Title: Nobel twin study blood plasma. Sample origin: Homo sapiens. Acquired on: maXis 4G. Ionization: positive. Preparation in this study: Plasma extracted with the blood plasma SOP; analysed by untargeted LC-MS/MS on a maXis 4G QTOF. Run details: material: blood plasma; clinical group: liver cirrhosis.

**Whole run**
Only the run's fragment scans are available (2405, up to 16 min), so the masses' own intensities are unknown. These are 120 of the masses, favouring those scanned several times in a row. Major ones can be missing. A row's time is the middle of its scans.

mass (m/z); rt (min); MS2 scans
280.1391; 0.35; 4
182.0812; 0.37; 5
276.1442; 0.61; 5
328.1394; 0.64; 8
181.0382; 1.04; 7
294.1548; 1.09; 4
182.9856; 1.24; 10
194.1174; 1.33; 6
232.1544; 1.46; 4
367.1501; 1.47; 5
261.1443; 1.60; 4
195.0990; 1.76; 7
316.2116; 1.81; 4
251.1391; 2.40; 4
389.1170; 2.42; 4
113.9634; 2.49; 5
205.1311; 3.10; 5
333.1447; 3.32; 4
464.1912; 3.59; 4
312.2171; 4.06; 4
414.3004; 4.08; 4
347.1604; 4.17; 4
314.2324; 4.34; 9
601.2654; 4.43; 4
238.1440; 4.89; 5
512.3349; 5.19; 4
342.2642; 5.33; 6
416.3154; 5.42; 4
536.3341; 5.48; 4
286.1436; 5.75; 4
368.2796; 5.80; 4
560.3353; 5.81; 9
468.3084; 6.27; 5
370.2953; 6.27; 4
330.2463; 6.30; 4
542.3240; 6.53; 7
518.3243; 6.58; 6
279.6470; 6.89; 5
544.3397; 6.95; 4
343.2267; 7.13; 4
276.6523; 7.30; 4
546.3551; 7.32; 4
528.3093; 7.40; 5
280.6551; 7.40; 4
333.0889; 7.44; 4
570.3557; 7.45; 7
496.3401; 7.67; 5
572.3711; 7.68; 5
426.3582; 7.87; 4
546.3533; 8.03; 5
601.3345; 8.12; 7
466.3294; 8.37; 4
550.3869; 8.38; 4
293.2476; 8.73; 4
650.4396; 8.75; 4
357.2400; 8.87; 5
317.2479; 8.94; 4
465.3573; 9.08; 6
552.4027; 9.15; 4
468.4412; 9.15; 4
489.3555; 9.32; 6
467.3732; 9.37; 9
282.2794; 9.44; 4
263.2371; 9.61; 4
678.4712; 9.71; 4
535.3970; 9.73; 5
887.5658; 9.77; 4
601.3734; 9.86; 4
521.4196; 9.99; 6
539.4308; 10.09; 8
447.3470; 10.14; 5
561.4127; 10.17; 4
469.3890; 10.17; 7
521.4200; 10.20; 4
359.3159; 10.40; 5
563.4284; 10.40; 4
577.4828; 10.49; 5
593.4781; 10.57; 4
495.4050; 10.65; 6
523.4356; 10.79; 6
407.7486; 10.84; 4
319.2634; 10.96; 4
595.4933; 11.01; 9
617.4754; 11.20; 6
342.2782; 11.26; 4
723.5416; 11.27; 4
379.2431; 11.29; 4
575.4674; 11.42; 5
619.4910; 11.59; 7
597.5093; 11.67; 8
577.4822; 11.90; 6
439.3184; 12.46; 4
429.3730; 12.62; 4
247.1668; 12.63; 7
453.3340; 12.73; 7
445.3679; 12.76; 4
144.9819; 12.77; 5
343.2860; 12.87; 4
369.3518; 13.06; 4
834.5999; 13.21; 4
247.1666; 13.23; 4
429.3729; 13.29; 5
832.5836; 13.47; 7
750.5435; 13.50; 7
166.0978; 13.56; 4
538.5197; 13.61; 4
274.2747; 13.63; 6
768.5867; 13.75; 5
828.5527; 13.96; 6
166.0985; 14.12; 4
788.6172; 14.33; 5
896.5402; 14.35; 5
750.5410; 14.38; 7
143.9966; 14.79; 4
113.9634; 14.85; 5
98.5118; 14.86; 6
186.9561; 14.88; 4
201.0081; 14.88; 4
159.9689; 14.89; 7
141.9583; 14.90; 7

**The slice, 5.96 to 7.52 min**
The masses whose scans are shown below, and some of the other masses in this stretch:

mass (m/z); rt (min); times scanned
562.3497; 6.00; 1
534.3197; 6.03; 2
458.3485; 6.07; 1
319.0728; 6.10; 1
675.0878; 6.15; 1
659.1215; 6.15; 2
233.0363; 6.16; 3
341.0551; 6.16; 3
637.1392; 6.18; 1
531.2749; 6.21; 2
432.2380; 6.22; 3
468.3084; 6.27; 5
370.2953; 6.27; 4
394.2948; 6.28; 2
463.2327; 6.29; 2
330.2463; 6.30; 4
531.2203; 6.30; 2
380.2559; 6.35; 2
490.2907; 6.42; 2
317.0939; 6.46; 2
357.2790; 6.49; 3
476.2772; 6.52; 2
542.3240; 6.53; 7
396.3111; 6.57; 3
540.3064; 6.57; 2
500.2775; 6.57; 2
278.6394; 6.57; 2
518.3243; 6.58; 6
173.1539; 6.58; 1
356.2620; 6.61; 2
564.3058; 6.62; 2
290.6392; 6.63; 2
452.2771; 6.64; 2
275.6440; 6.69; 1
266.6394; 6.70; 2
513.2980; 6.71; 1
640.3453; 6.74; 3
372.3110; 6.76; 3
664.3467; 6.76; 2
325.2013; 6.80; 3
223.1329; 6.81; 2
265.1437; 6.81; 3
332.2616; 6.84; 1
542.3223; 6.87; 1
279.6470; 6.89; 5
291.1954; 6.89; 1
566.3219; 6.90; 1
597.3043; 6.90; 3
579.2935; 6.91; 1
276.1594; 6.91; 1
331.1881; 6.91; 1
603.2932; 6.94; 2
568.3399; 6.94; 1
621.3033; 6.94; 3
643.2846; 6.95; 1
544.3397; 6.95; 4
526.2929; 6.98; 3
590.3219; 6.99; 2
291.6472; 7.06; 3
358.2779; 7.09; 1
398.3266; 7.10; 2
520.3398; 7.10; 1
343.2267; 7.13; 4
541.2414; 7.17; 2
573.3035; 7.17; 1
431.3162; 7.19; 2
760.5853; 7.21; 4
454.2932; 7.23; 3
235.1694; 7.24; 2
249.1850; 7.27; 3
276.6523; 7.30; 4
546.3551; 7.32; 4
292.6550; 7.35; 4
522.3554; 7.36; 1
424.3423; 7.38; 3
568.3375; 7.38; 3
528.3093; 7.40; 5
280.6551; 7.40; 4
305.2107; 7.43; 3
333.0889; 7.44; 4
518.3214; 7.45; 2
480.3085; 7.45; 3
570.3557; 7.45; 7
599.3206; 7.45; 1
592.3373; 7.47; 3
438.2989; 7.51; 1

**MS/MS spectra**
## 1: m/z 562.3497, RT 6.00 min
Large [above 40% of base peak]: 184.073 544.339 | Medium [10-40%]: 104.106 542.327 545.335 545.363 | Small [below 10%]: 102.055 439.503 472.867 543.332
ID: Likely the lipid PC 20:2 (C28H52NO8P, [M+H]+). Estimated probability 0.73.
Fragment ions:
- 544.339 C28H51NO7P+
- 184.073 C5H15NO4P+
- 104.106 C5H14NO+
- 102.055 C4H8NO2+

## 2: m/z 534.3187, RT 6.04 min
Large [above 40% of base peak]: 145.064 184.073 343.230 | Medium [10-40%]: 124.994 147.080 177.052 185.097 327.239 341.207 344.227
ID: Ion formula C26H49NO8P+; adduct and structure open. This scan alone may not settle the call.

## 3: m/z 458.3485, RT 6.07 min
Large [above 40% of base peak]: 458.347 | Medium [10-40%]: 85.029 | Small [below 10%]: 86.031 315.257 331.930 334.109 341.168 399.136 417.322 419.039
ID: Best ion formula, uncertain: C25H48NO6+. This scan alone may not settle the call.

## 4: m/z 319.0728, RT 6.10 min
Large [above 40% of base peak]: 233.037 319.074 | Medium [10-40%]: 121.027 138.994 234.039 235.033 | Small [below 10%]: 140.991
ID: Neutral formula C17H15ClO4 ([M+H]+); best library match Fenofibric acid, SMILES c1cc(C(=O)c2ccc(Cl)cc2)ccc1OC(C)(C)C(=O)O. Belongs to Benzene and substituted derivatives.
Fragment ions:
- 319.074 precursor
- 233.037 C13H10ClO2+ (*Oc1ccc(C(=O)c2ccc(Cl)cc2)cc1)
- 138.994 C7H4ClO+ (*C(=O)c1ccc(Cl)cc1)
- 121.027 C7H5O2+

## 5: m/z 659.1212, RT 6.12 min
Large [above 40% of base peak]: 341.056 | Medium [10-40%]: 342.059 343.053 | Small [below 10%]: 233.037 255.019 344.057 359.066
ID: Comes out with scan 4, and together they fit one molecule, C17H15ClO4, as [M+H]+ there and [2M+Na]+ here. That would make the ion C34H30Cl2NaO8+.

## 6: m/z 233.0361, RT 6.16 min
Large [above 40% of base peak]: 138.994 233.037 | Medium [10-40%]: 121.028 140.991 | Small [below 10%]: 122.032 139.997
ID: Likely formula C13H9ClO2 ([M+H]+, ion C13H10ClO2+). Estimated probability 0.98. Likely class: Benzene and substituted derivatives.
Fragment ions:
- 233.037 precursor
- 138.994 C7H4ClO+
- 121.028 C7H5O2+

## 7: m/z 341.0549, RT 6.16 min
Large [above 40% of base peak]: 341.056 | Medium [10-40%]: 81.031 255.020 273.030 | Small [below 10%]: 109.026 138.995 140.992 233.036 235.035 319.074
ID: Elutes with scan 4, and the two masses fit one molecule, C17H15ClO4, as [M+H]+ there and [M+Na]+ here. [M+Na]+ of C17H15ClO4; best candidate, uncertain: Fenofibric acid, CC(C)(Oc1ccc(C(=O)c2ccc(Cl)cc2)cc1)C(=O)O. Estimated probability 0.50. Likely class: Benzene and substituted derivatives.
Ranked candidates for C17H15ClO4 [M+Na]+:
- Fenofibric acid, CC(C)(Oc1ccc(C(=O)c2ccc(Cl)cc2)cc1)C(=O)O, p=0.50
- none of these, p=0.50
Fragment ions:
- 341.056 precursor
- 273.030 C15H10ClO3+
- 255.020 C15H8ClO2+
- 138.995 C7H4ClO+
- 109.026 C4H6NaO2+
- 81.031 C3H6NaO+

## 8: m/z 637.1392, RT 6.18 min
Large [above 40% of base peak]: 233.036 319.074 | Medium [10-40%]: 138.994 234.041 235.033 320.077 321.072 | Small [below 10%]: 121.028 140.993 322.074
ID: Elutes with scan 4, and together they fit one molecule, C17H15ClO4, as [M+H]+ there and [2M+H]+ here. Likely Fenofibric acid, CC(C)(Oc1ccc(C(=O)c2ccc(Cl)cc2)cc1)C(=O)O or a close isomer (C17H15ClO4, [2M+H]+). Another ion of the same compound would help confirm this. Estimated probability 0.77.
Fragment ions:
- 233.036 C13H10ClO2+
- 138.994 C7H4ClO+
- 121.028 C7H5O2+

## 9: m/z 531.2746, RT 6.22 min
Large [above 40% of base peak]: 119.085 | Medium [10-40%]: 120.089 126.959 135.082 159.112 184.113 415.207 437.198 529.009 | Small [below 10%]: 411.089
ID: Fragments with one fitting formula: 159.112 C7H15N2O2+.

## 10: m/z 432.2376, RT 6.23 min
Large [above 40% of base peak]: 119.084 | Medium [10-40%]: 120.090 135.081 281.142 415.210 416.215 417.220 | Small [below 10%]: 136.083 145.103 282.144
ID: Ion formula C24H34NO6+; adduct and structure open. Estimated probability 0.93.
Fragment ions:
- 415.210 C24H31O6+
- 119.084 C9H11+

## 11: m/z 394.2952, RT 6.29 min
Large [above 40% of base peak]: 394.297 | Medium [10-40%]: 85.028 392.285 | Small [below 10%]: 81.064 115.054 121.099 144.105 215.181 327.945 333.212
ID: Best ion formula, uncertain: C23H40NO4+.

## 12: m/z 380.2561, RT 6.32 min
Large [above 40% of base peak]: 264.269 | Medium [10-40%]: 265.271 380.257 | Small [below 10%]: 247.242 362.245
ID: Ion formula C18H39NO5P+; adduct and structure open. This scan alone may not settle the call. Much of the strong signal is not assigned to this ion.

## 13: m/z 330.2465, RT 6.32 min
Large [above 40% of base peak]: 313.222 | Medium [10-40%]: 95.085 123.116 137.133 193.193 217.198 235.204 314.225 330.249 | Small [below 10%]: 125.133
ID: Best ion formula, uncertain: C18H36NO2S+. This scan alone may not settle the call.

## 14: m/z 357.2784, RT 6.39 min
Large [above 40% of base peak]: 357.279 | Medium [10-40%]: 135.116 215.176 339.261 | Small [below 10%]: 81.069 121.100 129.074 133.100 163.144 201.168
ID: Ion formula C24H37O2+; adduct and structure open.

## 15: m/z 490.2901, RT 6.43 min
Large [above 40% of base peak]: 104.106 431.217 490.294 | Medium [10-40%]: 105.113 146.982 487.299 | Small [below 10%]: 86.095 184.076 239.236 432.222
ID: Mass differences fit C3H9N to 431.217. Fragments with one fitting formula: 105.113 C3H13N4+.

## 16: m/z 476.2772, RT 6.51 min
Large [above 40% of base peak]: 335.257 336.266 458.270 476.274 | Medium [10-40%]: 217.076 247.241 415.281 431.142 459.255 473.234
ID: Best ion formula, uncertain: C23H43NO7P+.

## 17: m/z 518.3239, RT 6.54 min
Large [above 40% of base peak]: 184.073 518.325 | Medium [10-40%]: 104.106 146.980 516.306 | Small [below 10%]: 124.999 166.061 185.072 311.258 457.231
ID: Likely formula C26H48NO7P ([M+H]+, ion C26H49NO7P+). Estimated probability 0.86. Likely class: Glycerophospholipids.
Fragment ions:
- 518.325 precursor
- 311.258 C19H35O3+
- 184.073 C5H15NO4P+
- 124.999 C2H6O4P+
- 104.106 C5H14NO+

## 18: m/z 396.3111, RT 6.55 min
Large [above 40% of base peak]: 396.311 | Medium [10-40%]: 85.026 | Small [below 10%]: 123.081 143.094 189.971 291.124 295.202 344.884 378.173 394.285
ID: Best ion formula, uncertain: C23H42NO4+.

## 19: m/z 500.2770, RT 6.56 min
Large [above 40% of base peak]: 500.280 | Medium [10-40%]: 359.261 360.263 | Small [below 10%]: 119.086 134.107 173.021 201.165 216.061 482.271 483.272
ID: Fragments with one fitting formula: 119.086 C9H11+.

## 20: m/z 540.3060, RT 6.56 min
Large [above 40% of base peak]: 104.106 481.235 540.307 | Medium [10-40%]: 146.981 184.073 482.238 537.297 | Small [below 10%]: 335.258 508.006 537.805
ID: Comes out with scan 17, and the two masses fit one molecule, C26H48NO7P, as [M+H]+ there and [M+Na]+ here. So this ion is probably C26H48NNaO7P+.
Fragment ions:
- 540.307 precursor
- 335.258 C21H35O3+
- 146.981 C2H5NaO4P+
- 104.106 C5H14NO+

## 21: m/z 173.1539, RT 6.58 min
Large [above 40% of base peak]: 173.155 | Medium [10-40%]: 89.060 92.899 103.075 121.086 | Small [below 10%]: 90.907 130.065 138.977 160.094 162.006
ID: Fragments with one fitting formula: 103.075 C5H11O2+, 89.060 C4H9O2+. Often a marker: 89.060 (polyethylene glycol unit); isomers are possible.

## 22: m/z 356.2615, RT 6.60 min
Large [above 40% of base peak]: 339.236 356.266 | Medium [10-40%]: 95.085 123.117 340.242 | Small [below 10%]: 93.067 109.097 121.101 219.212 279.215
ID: Tentative formulas, best first: C20H38NO2S+ 0.77. The first would be C20H37NO2S as [M+H]+. Assuming C20H38NO2S+: peaks explained: 339.236 C20H35O2S+, 123.117 C9H15+, 121.101 C9H13+, 95.085 C7H11+.

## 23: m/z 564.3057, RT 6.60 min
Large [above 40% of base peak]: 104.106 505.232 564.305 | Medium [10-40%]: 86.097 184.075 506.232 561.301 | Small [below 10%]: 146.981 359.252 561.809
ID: Likely the lipid LPC 20:5 (C28H48NO7P, [M+Na]+). This scan alone may not settle the call. Estimated probability 0.76.
Fragment ions:
- 564.305 precursor
- 505.232 C25H39NaO7P+
- 184.075 C12H10NO+
- 146.981 C2H5NaO4P+
- 104.106 C5H14NO+
- 86.097 C5H12N+

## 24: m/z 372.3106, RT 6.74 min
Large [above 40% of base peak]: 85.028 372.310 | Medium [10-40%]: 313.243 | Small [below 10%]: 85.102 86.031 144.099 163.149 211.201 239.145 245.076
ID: Ion formula C21H42NO4+; adduct and structure open. Estimated probability 0.99. Likely class: Fatty Acyls.
Fragment ions:
- 372.310 precursor
- 163.149 C12H19+
- 85.102 C6H13+
- 85.028 C4H5O2+

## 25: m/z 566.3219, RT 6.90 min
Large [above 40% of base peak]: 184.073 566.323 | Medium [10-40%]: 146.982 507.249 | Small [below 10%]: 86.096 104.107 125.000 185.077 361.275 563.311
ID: Ion formula C28H50NNaO7P+; adduct and structure open. Estimated probability 1.00. Likely class: Glycerophospholipids.
Fragment ions:
- 566.323 precursor
- 507.249 C25H41NaO7P+
- 146.982 C2H5NaO4P+
- 104.107 C5H14NO+
- 86.096 C5H12N+

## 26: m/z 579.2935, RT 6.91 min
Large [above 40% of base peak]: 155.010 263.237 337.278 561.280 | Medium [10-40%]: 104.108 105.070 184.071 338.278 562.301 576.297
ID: Fragments with one fitting formula: 105.070 C8H9+.

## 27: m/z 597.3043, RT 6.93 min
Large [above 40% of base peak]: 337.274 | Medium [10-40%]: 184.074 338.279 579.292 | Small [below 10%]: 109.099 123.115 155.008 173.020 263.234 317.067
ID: A weak lead: LPI 18:2, C27H49O12P, [M+H]+. This scan alone may not settle the call. Estimated probability 0.69.
Fragment ions:
- 579.292 C27H48O11P+
- 337.274 C21H37O3+
- 173.020 C3H10O6P+

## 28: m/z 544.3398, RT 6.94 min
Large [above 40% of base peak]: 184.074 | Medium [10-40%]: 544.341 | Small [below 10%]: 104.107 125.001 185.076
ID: Level 3: LPC 20:4 | C28H50NO7P | [M+H]+. Double-bond position and branching are not determined.
Fragment ions:
- 544.341 precursor
- 184.074 C5H15NO4P+
- 125.001 C2H6O4P+
- 104.107 C5H14NO+

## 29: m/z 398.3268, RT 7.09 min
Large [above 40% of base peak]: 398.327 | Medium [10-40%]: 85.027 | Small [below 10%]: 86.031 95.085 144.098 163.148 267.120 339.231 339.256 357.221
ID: Ion formula C23H44NO4+; adduct and structure open. Estimated probability 0.95. Likely class: Fatty Acyls.
Fragment ions:
- 398.327 precursor
- 163.148 C12H19+
- 95.085 C7H11+
- 85.027 C4H5O2+

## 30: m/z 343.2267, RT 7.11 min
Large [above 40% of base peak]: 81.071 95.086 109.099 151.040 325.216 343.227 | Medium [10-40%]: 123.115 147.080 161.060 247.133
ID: Likely formula C22H32O4 ([M+H-H2O]+, ion C22H31O3+). This scan alone may not settle the call. Estimated probability 0.83.
Ranked candidates for C22H32O4 [M+H-H2O]+:
- Iloprost, CC#CCC(C)C(O)C=CC1C(O)CC2CC(=CCCCC(=O)O)CC21, p=0.26
- none of these, p=0.74
Fragment ions:
- 343.227 precursor
- 325.216 C22H29O2+
- 247.133 C15H19O3+
- 151.040 C8H7O3+
- 147.080 C10H11O+
- 95.086 C7H11+
- 81.071 C6H9+

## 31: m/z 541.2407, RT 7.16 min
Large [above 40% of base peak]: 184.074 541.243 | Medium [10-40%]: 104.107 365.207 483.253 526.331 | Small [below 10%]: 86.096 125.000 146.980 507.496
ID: Mass differences fit C6H8O6 to 365.207. Fragments with one fitting formula: 104.107 C5H14NO+, 86.096 C5H12N+. Often a marker: 104.107 (choline); isomers are possible.

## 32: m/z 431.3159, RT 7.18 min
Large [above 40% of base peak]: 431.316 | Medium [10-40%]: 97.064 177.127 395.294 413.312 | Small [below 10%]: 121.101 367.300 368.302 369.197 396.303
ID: Ion formula C27H43O4+; adduct and structure open. Estimated probability 0.99.
Fragment ions:
- 431.316 precursor
- 396.303 C27H40O2+•
- 395.294 C27H39O2+
- 367.300 C26H39O+
- 177.127 C12H17O+
- 121.101 C9H13+
- 97.064 C6H9O+

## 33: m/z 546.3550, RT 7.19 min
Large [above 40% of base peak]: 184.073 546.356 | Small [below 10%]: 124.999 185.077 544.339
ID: [M+H]+ of LPC 20:3, C28H52NO7P (rule-based lipid annotation).
Fragment ions:
- 546.356 precursor
- 184.073 C5H15NO4P+
- 124.999 C2H6O4P+

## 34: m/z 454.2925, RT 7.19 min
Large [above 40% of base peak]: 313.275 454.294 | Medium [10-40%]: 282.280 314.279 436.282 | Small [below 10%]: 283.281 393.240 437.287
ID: LPE 16:0, C21H44NO7P, [M+H]+; lysophosphatidylethanolamine by its class-specific fragments. Branching and the place of the chain on the backbone are not determined.
Fragment ions:
- 454.294 precursor
- 436.282 C21H43NO6P+
- 393.240 C19H38O6P+

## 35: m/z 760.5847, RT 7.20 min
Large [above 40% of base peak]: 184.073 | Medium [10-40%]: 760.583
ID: Likely formula C42H82NO8P ([M+H]+, ion C42H83NO8P+). Estimated probability 0.93. Likely class: Glycerophospholipids.
Fragment ions:
- 760.583 precursor
- 184.073 C5H15NO4P+

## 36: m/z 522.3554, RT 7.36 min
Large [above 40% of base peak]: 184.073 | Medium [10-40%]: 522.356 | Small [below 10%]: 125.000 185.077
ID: Ion formula C26H53NO7P+; adduct and structure open. Estimated probability 1.00. Likely class: Glycerophospholipids.
Fragment ions:
- 522.356 precursor
- 184.073 C5H15NO4P+
- 125.000 C2H6O4P+

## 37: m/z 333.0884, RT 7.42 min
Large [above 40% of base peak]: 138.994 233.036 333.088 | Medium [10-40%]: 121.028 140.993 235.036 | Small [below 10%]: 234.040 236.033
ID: Likely formula C18H17ClO4 ([M+H]+, ion C18H18ClO4+). Estimated probability 0.86. Likely class: Benzene and substituted derivatives.
Ranked candidates for C18H17ClO4 [M+H]+:
- methyl 2-[4-(4-chlorobenzoyl)phenoxy]-2-methylpropanoate, COC(=O)C(C)(C)Oc1ccc(C(=O)c2ccc(Cl)cc2)cc1, p=0.23
- 2-[4-(4-chlorobenzoyl)phenoxy]-2-methylbutanoic acid, CCC(C)(Oc1ccc(C(=O)c2ccc(Cl)cc2)cc1)C(=O)O, p=0.10
- 3-[4-(4-chlorobenzoyl)phenoxy]-2,2-dimethylpropanoic acid, CC(C)(COc1ccc(C(=O)c2ccc(Cl)cc2)cc1)C(=O)O, p=0.04
- ethyl 2-[4-(4-chlorobenzoyl)phenoxy]propanoate, CCOC(=O)C(C)Oc1ccc(C(=O)c2ccc(Cl)cc2)cc1, p=0.03
- none of these, p=0.60
Fragment ions:
- 333.088 precursor
- 233.036 C13H10ClO2+
- 138.994 C7H4ClO+
- 121.028 C7H5O2+

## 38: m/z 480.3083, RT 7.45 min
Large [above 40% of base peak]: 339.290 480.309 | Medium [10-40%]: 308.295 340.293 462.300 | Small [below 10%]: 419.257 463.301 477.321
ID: Fragments are those of a lysophosphatidylethanolamine. Mass fits LPE 18:1, C23H46NO7P, as [M+H]+.
Fragment ions:
- 480.309 precursor
- 308.295 C20H38NO+

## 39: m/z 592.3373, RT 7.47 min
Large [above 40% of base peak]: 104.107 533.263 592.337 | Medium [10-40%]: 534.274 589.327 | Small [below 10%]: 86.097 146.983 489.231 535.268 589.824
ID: Likely the lipid LPC 22:5 (C30H52NO7P, [M+Na]+). Estimated probability 0.74.
Fragment ions:
- 592.337 precursor
- 533.263 C27H43NaO7P+
- 146.983 C4H4O4P+
- 104.107 C5H14NO+
- 86.097 C5H12N+

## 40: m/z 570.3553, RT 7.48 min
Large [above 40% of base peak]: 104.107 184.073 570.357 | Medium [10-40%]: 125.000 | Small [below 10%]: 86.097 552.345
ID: Comes out with scan 39, and together they fit one molecule, C30H52NO7P, as [M+Na]+ there and [M+H]+ here. LPC 22:5, C30H52NO7P, [M+H]+; lysophosphatidylcholine by its class-specific fragments. The chain is known only by its carbons and double bonds.
Fragment ions:
- 570.357 precursor
- 552.345 C30H51NO6P+
- 184.073 C5H15NO4P+
- 125.000 C2H6O4P+
- 104.107 C5H14NO+
- 86.097 C5H12N+

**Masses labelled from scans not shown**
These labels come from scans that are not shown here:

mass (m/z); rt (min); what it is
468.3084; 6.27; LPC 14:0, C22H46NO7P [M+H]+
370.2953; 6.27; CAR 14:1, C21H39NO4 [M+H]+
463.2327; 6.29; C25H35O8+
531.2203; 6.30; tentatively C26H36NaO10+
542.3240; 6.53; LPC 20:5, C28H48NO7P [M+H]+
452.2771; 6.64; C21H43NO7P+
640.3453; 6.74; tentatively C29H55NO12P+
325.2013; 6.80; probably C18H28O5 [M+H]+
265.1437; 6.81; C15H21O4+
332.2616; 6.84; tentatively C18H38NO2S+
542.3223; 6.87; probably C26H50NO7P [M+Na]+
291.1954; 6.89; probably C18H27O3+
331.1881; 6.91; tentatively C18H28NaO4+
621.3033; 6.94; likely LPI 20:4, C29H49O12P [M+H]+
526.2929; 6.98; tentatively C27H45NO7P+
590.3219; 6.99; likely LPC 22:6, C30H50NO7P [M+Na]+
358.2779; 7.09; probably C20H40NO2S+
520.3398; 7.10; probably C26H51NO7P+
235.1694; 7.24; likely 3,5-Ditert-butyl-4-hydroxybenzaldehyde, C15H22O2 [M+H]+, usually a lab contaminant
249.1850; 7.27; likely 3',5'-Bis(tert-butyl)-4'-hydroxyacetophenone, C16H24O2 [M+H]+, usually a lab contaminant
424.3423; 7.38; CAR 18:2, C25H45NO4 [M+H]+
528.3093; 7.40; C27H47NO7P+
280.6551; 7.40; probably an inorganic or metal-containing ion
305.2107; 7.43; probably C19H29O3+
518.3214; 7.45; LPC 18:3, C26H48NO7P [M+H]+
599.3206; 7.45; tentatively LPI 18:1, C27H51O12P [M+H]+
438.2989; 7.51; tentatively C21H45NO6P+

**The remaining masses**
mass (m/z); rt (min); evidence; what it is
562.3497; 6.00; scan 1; likely PC 20:2, C28H52NO8P [M+H]+
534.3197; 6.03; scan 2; probably C26H49NO8P+
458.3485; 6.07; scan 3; tentatively C25H48NO6+
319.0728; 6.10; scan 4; putatively Fenofibric acid, C17H15ClO4 [M+H]+
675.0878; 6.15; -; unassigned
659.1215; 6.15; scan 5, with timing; probably [2M+Na]+ of the molecule that gives 319.0728 (putatively Fenofibric acid)
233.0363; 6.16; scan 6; probably C13H9ClO2 [M+H]+
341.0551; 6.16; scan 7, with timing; probably [M+Na]+ of the molecule that gives 319.0728 (putatively Fenofibric acid)
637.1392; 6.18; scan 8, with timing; probably [2M+H]+ of the molecule that gives 319.0728 (putatively Fenofibric acid)
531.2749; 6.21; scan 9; unassigned
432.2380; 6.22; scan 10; C24H34NO6+
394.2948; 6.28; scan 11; tentatively C23H40NO4+
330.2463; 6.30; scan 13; tentatively C18H36NO2S+
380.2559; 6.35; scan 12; probably C18H39NO5P+ (the spectrum may be mixed)
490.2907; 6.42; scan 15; unassigned
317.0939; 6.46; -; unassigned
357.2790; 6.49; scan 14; probably C24H37O2+
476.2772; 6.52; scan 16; tentatively C23H43NO7P+
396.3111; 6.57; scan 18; tentatively C23H42NO4+
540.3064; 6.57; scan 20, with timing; probably [M+Na]+ of the molecule that gives 518.3243 (C26H48NO7P)
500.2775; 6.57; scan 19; unassigned
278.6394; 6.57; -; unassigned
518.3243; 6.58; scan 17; probably C26H48NO7P [M+H]+
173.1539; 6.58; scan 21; unassigned
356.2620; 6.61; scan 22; unassigned
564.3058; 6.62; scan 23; likely LPC 20:5, C28H48NO7P [M+Na]+
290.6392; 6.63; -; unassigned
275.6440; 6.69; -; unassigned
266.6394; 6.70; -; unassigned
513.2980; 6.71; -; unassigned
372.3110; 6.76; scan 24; C21H42NO4+
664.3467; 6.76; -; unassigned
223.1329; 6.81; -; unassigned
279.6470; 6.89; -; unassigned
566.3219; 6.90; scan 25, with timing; probably [M+Na]+ of the molecule that gives 544.3397 (LPC 20:4)
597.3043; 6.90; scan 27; tentatively LPI 18:2, C27H49O12P [M+H]+
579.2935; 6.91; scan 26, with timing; probably [M+H-H2O]+ of the molecule that gives 597.3043 (tentatively LPI 18:2)
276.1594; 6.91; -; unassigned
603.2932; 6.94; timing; probably [M+H-H2O]+ of the molecule that gives 621.3033 (likely LPI 20:4)
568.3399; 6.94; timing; probably [M+H]+ of the molecule that gives 590.3219 (likely LPC 22:6)
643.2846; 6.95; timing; probably [M+Na]+ of the molecule that gives 621.3033 (likely LPI 20:4)
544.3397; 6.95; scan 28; LPC 20:4, C28H50NO7P [M+H]+
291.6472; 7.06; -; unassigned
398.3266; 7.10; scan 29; C23H44NO4+
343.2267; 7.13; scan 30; probably C22H32O4 [M+H-H2O]+
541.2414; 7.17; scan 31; unassigned
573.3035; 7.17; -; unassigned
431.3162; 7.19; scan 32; C27H43O4+
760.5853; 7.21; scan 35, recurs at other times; probably C42H82NO8P [M+H]+ (perhaps background, or a peak's tail)
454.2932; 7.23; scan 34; LPE 16:0, C21H44NO7P [M+H]+
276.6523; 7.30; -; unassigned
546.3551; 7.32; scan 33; LPC 20:3, C28H52NO7P [M+H]+
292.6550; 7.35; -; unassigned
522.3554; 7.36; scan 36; C26H53NO7P+
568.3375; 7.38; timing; probably [M+Na]+ of the molecule that gives 546.3551 (LPC 20:3)
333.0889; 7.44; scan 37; probably C18H17ClO4 [M+H]+
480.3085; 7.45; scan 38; LPE 18:1, C23H46NO7P [M+H]+
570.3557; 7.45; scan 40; LPC 22:5, C30H52NO7P [M+H]+
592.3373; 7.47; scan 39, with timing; probably [M+Na]+ of the molecule that gives 570.3557 (LPC 22:5)

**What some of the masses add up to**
- At 6.10 min, 4 masses probably come from one molecule, putatively Fenofibric acid (C17H15ClO4): 319.0728 [M+H]+, 341.0551 [M+Na]+, 637.1392 [2M+H]+ and 659.1215 [2M+Na]+.
- At 6.58 min, 2 masses probably come from one molecule, C26H48NO7P: 518.3243 [M+H]+ and 540.3064 [M+Na]+.
- At 6.90 min, 2 masses probably come from one molecule, tentatively LPI 18:2 (C27H49O12P): 597.3043 [M+H]+ and 579.2935 [M+H-H2O]+.
- At 6.94 min, 3 masses probably come from one molecule, likely LPI 20:4 (C29H49O12P): 621.3033 [M+H]+, 643.2846 [M+Na]+ and 603.2932 [M+H-H2O]+.
- At 6.95 min, 2 masses probably come from one molecule, LPC 20:4 (C28H50NO7P): 544.3397 [M+H]+ and 566.3219 [M+Na]+.
- At 6.99 min, 2 masses probably come from one molecule, likely LPC 22:6 (C30H50NO7P): 590.3219 [M+Na]+ and 568.3399 [M+H]+.
- At 7.32 min, 2 masses probably come from one molecule, LPC 20:3 (C28H52NO7P): 546.3551 [M+H]+ and 568.3375 [M+Na]+.
- At 7.45 min, 2 masses probably come from one molecule, LPC 22:5 (C30H52NO7P): 570.3557 [M+H]+ and 592.3373 [M+Na]+.